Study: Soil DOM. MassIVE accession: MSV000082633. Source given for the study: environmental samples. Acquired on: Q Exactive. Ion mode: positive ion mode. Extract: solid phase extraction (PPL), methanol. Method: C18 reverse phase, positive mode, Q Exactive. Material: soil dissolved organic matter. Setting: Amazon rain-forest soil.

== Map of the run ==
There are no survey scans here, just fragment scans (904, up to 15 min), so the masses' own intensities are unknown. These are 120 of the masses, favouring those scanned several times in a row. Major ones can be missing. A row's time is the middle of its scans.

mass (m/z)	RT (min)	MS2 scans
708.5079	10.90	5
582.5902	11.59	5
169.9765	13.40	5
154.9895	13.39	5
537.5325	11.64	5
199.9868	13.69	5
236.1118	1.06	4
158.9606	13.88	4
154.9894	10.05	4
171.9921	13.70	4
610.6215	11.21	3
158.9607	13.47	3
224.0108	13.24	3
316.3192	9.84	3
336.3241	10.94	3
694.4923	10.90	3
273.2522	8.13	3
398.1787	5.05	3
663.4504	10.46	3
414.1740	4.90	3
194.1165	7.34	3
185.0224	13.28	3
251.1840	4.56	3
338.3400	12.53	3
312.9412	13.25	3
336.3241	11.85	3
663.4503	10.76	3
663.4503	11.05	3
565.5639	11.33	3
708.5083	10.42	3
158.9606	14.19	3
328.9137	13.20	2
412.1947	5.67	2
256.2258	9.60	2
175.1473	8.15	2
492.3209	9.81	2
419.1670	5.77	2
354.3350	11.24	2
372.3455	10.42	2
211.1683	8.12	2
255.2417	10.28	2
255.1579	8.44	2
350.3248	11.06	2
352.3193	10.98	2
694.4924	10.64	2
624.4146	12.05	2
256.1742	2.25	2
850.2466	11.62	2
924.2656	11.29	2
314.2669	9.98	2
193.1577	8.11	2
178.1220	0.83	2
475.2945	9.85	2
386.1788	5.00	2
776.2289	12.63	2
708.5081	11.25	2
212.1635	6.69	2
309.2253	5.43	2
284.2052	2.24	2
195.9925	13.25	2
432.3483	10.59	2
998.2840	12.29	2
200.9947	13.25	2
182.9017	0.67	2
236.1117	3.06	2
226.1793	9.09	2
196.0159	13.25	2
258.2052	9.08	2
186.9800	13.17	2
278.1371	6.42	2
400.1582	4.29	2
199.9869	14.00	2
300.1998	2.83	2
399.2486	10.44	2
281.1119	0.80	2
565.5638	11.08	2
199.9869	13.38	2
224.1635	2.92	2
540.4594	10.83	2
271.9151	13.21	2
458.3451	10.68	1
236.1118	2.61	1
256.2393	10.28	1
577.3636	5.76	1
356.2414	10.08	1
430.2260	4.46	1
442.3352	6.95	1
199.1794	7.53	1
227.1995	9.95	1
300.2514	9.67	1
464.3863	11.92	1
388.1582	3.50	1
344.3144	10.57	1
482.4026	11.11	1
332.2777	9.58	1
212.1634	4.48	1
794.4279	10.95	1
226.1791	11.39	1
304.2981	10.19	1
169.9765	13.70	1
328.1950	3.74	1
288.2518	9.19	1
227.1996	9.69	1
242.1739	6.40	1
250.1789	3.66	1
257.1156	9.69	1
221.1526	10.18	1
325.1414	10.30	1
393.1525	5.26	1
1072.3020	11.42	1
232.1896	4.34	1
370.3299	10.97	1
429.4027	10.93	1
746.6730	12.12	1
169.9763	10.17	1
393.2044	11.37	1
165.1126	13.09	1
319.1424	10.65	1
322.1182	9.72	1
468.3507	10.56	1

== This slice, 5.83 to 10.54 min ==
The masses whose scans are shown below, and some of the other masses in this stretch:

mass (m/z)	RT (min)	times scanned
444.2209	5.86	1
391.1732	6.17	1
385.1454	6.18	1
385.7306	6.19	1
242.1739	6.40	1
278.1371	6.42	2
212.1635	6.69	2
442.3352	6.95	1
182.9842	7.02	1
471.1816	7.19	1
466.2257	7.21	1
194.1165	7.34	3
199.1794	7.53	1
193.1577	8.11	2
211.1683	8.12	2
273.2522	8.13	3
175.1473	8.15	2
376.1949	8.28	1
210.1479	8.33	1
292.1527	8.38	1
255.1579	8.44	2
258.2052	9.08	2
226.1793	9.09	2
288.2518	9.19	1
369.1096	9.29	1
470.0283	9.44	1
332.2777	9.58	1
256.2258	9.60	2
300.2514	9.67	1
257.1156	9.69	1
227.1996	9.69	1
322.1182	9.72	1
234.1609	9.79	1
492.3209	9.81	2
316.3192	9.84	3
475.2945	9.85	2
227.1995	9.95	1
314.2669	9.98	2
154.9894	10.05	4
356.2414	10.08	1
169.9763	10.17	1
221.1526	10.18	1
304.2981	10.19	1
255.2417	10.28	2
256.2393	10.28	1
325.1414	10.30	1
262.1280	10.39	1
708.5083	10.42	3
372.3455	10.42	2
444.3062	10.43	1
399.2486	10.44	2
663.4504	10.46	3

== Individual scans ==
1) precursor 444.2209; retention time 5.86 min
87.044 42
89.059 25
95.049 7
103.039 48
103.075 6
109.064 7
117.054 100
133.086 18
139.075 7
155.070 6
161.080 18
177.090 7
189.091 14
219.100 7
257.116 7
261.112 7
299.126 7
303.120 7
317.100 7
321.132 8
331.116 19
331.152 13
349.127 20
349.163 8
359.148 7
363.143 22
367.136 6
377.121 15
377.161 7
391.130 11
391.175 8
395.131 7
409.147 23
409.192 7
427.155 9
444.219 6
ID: Best ion formula, uncertain: C21H34NO9+.
Annotated peaks:
87.044 C4H7O2+
89.059 C4H9O2+
95.049 C6H7O+
103.039 C4H7O3+
103.075 C5H11O2+
109.064 C7H9O+
117.054 C5H9O3+
133.086 C6H13O3+
139.075 C8H11O2+
155.070 C8H11O3+
161.080 C7H13O4+
177.090 C11H13O2+
189.091 C12H13O2+
219.100 C13H15O3+
299.126 C18H19O4+
331.116 C18H19O6+
331.152 C19H23O5+
349.127 C18H21O7+
349.163 C19H25O6+
359.148 C20H23O6+
363.143 C19H23O7+
367.136 C18H23O8+
444.219 C21H34NO9+ precursor

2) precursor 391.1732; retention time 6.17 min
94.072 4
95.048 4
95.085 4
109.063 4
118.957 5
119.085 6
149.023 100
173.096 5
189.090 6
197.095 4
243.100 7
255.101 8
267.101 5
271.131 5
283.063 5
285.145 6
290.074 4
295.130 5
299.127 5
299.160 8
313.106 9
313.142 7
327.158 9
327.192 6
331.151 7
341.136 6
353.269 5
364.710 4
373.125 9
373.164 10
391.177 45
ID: Tentatively Salvinorin B, COC(=O)C1CC(O)C(=O)C2C1(C)CCC1C(=O)OC(c3ccoc3)CC12C (C21H26O7, [M+H]+).
Annotated peaks:
95.048 C6H7O+
95.085 C7H11+
109.063 C7H9O+
119.085 C9H11+
149.023 C8H5O3+
173.096 C12H13O+
189.090 C12H13O2+
197.095 C14H13O+
243.100 C15H15O3+
255.101 C16H15O3+
271.131 C17H19O3+
299.127 C18H19O4+
313.106 C18H17O5+
313.142 C19H21O4+
327.158 C20H23O4+
341.136 C20H21O5+
373.164 C21H25O6+
391.177 C21H27O7+ precursor
Candidates for C21H26O7 [M+H]+, with the chance of each:
Salvinorin B, COC(=O)C1CC(O)C(=O)C2C1(C)CCC1C(=O)OC(c3ccoc3)CC12C (0.67)
COC(=O)C1=CCCC2C13CCC(C)C21CC(C2=CC(OC)OC2=O)OC1O3 (0.04)
not listed (0.29)

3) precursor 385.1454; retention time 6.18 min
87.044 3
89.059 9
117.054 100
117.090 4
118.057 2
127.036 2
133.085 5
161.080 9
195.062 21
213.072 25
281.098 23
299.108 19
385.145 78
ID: Tentatively CC(O)CC(=O)OC(C)CC(=O)OC(C)CC(=O)OC(C)CC(=O)O (C16H26O9, [M+Na]+).
Annotated peaks:
89.059 C4H9O2+
117.054 C5H9O3+
133.085 C6H13O3+
161.080 C7H13O4+
195.062 C8H12NaO4+
213.072 C8H14NaO5+
281.098 C12H18NaO6+
299.108 C12H20NaO7+
385.145 C16H26NaO9+ precursor
Candidates for C16H26O9 [M+Na]+, with the chance of each:
CC(O)CC(=O)OC(C)CC(=O)OC(C)CC(=O)OC(C)CC(=O)O (0.56)
not listed (0.44)

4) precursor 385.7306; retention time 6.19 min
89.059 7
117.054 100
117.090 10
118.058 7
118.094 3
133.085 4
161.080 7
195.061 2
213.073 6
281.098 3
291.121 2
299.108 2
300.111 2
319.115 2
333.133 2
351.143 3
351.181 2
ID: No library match. No confident formula. By mass alone: 161.080 C7H13O4+, 117.090 C6H13O2+, 117.054 C5H9O3+, 89.059 C4H9O2+.

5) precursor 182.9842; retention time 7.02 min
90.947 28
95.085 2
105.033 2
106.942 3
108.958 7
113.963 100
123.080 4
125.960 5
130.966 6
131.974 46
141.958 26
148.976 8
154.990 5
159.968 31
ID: Reads as inorganic or metal-containing ion.

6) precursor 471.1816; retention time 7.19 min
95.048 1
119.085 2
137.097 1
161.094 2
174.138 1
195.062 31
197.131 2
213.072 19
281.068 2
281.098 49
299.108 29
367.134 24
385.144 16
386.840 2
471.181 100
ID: Likely CC(O)CC(=O)OC(C)CC(=O)OC(C)CC(=O)OC(C)CC(=O)OC(C)CC(=O)O (C20H32O11, [M+Na]+).
Annotated peaks:
195.062 C8H12NaO4+
213.072 C8H14NaO5+
281.098 C12H18NaO6+
367.134 C16H24NaO8+
385.144 C16H26NaO9+
471.181 C20H32NaO11+ precursor
Candidates for C20H32O11 [M+Na]+, with the chance of each:
CC(O)CC(=O)OC(C)CC(=O)OC(C)CC(=O)OC(C)CC(=O)OC(C)CC(=O)O (0.78)
not listed (0.22)

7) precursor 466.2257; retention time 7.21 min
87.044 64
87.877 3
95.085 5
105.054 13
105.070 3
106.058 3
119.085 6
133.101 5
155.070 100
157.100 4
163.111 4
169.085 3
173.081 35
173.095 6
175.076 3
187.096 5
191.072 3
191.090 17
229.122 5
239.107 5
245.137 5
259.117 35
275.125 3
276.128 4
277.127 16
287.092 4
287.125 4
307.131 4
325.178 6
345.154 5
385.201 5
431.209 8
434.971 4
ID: Appears at about the same time as scan 6, and together they fit one molecule, C20H32O11, as [M+Na]+ there and [M+NH4]+ here. Likely CC(O)CC(=O)OC(C)CC(=O)OC(C)CC(=O)OC(C)CC(=O)OC(C)CC(=O)O (C20H32O11, [M+NH4]+).
Annotated peaks:
87.044 C4H7O2+
95.085 C7H11+
105.054 C4H9O3+
119.085 C9H11+
133.101 C10H13+
155.070 C8H11O3+
173.081 C8H13O4+
173.095 C12H13O+
187.096 C9H15O4+
191.090 C8H15O5+
229.122 C15H17O2+
245.137 C12H21O5+
259.117 C12H19O6+
277.127 C12H21O7+
345.154 C16H25O8+
Candidates for C20H32O11 [M+NH4]+, with the chance of each:
CC(O)CC(=O)OC(C)CC(=O)OC(C)CC(=O)OC(C)CC(=O)OC(C)CC(=O)O (0.71)
not listed (0.29)

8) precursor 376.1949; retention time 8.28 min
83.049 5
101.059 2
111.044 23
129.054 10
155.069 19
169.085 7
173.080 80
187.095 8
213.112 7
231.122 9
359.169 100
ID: Ion C17H30NO8+, likely [M+NH4]+ of C17H26O8; structure open.
Annotated peaks:
83.049 C5H7O+
111.044 C6H7O2+
129.054 C6H9O3+
155.069 C8H11O3+
169.085 C9H13O3+
173.080 C8H13O4+
187.095 C9H15O4+
213.112 C11H17O4+
231.122 C11H19O5+
359.169 C17H27O8+

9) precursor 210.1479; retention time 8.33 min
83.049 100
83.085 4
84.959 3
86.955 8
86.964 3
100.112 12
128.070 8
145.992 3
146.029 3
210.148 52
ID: The ion is C12H20NO2+.
Annotated peaks:
83.049 C5H7O+
83.085 C6H11+
100.112 C6H14N+
128.070 C6H10NO2+
210.148 C12H20NO2+ precursor

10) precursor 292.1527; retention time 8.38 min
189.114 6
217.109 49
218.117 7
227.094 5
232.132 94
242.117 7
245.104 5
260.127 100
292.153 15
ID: The ion is C16H22NO4+.
Annotated peaks:
217.109 C13H15NO2+•
218.117 C13H16NO2+
232.132 C14H18NO2+
242.117 C15H16NO2+
260.127 C15H18NO3+
292.153 C16H22NO4+ precursor

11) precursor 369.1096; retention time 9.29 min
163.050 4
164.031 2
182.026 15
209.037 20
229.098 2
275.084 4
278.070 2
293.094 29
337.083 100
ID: Best ion formula, uncertain: C16H21N2O6S+.
Annotated peaks:
182.026 C8H8NO2S+
209.037 C9H9N2O2S+
293.094 C14H17N2O3S+
337.083 C15H17N2O5S+

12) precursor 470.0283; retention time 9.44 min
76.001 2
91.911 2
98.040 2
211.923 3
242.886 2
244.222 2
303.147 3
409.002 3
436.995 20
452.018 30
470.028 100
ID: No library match. No confident formula. Neutral losses: H2O to 452.018.

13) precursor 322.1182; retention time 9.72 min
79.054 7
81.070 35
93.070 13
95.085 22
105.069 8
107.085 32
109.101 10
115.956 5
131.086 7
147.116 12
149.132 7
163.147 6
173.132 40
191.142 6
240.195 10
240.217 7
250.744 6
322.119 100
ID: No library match. No confident formula. By mass alone: 173.132 C13H17+, 163.147 C12H19+, 149.132 C11H17+, 147.116 C11H15+, 109.101 C8H13+, 107.085 C8H11+, 105.069 C8H9+, 95.085 C7H11+, 93.070 C7H9+, 81.070 C6H9+, 79.054 C6H7+.

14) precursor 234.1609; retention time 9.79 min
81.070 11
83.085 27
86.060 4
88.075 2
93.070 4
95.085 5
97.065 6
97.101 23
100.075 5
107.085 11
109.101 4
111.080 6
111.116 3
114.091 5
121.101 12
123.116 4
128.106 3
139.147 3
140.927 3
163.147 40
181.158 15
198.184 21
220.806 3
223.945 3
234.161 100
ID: Best ion formula, uncertain: C12H25ClNO+.
Annotated peaks:
81.070 C6H9+
83.085 C6H11+
86.060 C4H8NO+
88.075 C4H10NO+
93.070 C7H9+
95.085 C7H11+
97.065 C6H9O+
97.101 C7H13+
100.075 C5H10NO+
107.085 C8H11+
109.101 C8H13+
111.080 C7H11O+
111.116 C8H15+
114.091 C6H12NO+
121.101 C9H13+
123.116 C9H15+
128.106 C7H14NO+
139.147 C10H19+
198.184 C12H24NO+
234.161 C12H25ClNO+ precursor

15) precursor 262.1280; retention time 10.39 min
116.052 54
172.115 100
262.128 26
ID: Best ion formula, uncertain: C12H24NOS2+.
Annotated peaks:
116.052 C5H10NS+
172.115 C9H18NS+
262.128 C12H24NOS2+ precursor
Candidates for C12H23NOS2 [M+H]+, with the chance of each:
CCCCN(CCCC)C(=S)SCC(C)=O (in silico) (0.14)
not listed (0.86)

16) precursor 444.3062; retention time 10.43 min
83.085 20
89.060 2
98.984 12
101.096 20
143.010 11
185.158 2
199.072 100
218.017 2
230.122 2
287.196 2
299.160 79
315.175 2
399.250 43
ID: Ion C20H47NO7P+, likely [M+NH4]+ of C20H43O7P; structure open.
Annotated peaks:
83.085 C6H11+
98.984 H4O4P+
101.096 C6H13O+
143.010 C2H8O5P+
199.072 C6H16O5P+
299.160 C12H28O6P+
399.250 C18H40O7P+
Candidates for C20H43O7P [M+NH4]+, with the chance of each:
CCCCCCOCCOP(=O)(OCCOCCCC)OCCOCCCC (in silico) (0.10)
not listed (0.90)

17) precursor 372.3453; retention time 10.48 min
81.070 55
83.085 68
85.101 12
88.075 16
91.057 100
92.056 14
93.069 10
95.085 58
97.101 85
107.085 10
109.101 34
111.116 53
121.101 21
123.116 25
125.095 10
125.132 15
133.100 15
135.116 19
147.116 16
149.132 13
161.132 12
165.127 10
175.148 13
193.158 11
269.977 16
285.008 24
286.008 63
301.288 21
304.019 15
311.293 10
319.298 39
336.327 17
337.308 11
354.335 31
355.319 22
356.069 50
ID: The ion is C22H46NO3+.
Annotated peaks:
81.070 C6H9+
83.085 C6H11+
85.101 C6H13+
93.069 C7H9+
95.085 C7H11+
97.101 C7H13+
107.085 C8H11+
109.101 C8H13+
111.116 C8H15+
121.101 C9H13+
123.116 C9H15+
125.095 C8H13O+
125.132 C9H17+
133.100 C10H13+
135.116 C10H15+
147.116 C11H15+
149.132 C11H17+
161.132 C12H17+
165.127 C11H17O+
175.148 C13H19+
193.158 C13H21O+
301.288 C22H37+
311.293 C20H39O2+
319.298 C22H39O+
337.308 C22H41O2+
354.335 C22H44NO2+
355.319 C22H43O3+

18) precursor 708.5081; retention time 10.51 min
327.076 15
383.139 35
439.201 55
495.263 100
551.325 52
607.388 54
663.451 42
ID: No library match. Tentative formulas, best first: C44H71NO4P+ 0.18. Neutral losses: C2H7N to 663.451.

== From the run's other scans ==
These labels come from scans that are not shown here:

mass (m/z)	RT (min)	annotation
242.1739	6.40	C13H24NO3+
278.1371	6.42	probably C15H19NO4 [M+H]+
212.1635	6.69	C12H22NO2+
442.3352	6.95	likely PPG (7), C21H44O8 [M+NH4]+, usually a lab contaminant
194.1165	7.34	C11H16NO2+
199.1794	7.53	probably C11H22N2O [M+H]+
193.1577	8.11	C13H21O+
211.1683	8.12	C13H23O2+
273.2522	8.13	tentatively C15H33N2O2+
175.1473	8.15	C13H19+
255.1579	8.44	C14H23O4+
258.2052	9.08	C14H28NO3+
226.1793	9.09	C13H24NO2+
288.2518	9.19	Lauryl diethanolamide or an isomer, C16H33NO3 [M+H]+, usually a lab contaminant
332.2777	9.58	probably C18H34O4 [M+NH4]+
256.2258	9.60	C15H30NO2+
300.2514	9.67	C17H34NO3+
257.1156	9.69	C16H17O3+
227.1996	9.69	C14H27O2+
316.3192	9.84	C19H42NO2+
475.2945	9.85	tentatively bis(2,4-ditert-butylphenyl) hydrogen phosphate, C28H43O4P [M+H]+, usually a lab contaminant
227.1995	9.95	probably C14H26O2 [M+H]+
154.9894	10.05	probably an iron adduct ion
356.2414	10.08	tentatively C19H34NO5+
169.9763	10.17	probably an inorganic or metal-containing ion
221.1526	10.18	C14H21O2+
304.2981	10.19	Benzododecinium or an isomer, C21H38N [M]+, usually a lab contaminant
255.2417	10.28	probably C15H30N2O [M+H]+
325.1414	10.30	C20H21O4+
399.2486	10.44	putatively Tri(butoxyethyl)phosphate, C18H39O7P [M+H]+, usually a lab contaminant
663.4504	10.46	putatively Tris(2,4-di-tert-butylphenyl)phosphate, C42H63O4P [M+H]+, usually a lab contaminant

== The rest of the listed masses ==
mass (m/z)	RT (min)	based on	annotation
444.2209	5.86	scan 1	tentatively C21H34NO9+
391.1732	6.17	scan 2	tentatively Salvinorin B, C21H26O7 [M+H]+
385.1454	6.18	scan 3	tentatively CC(O)CC(=O)OC(C)CC(=O)OC(C)CC(=O)OC(C)CC(=O)O, C16H26O9 [M+Na]+
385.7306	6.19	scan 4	unknown
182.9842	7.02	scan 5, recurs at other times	probably an inorganic or metal-containing ion (perhaps background, or a peak's tail)
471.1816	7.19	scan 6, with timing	probably [M+Na]+ of the molecule that gives 466.2257 (C20H32O11)
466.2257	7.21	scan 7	likely CC(O)CC(=O)OC(C)CC(=O)OC(C)CC(=O)OC(C)CC(=O)OC(C)CC(=O)O, C20H32O11 [M+NH4]+
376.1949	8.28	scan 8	probably C17H26O8 [M+NH4]+
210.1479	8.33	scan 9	C12H20NO2+
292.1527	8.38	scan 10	C16H22NO4+
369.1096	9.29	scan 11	tentatively C16H21N2O6S+
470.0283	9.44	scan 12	unknown
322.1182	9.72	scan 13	unknown
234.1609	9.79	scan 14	tentatively C12H25ClNO+
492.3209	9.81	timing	probably [M+NH4]+ of the molecule that gives 475.2945 (C28H43O4P), usually a lab contaminant
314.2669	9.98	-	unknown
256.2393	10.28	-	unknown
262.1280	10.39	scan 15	tentatively C12H24NOS2+
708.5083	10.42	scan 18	unknown
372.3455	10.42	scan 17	C22H46NO3+
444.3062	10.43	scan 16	probably C20H43O7P [M+NH4]+

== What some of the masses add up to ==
- At 7.21 min, 2 masses probably come from one molecule, likely CC(O)CC(=O)OC(C)CC(=O)OC(C)CC(=O)OC(C)CC(=O)OC(C)CC(=O)O (C20H32O11): 466.2257 [M+NH4]+ and 471.1816 [M+Na]+.
- At 9.85 min, 2 masses probably come from one molecule, tentatively bis(2,4-ditert-butylphenyl) hydrogen phosphate (C28H43O4P), usually a lab contaminant: 475.2945 [M+H]+ and 492.3209 [M+NH4]+.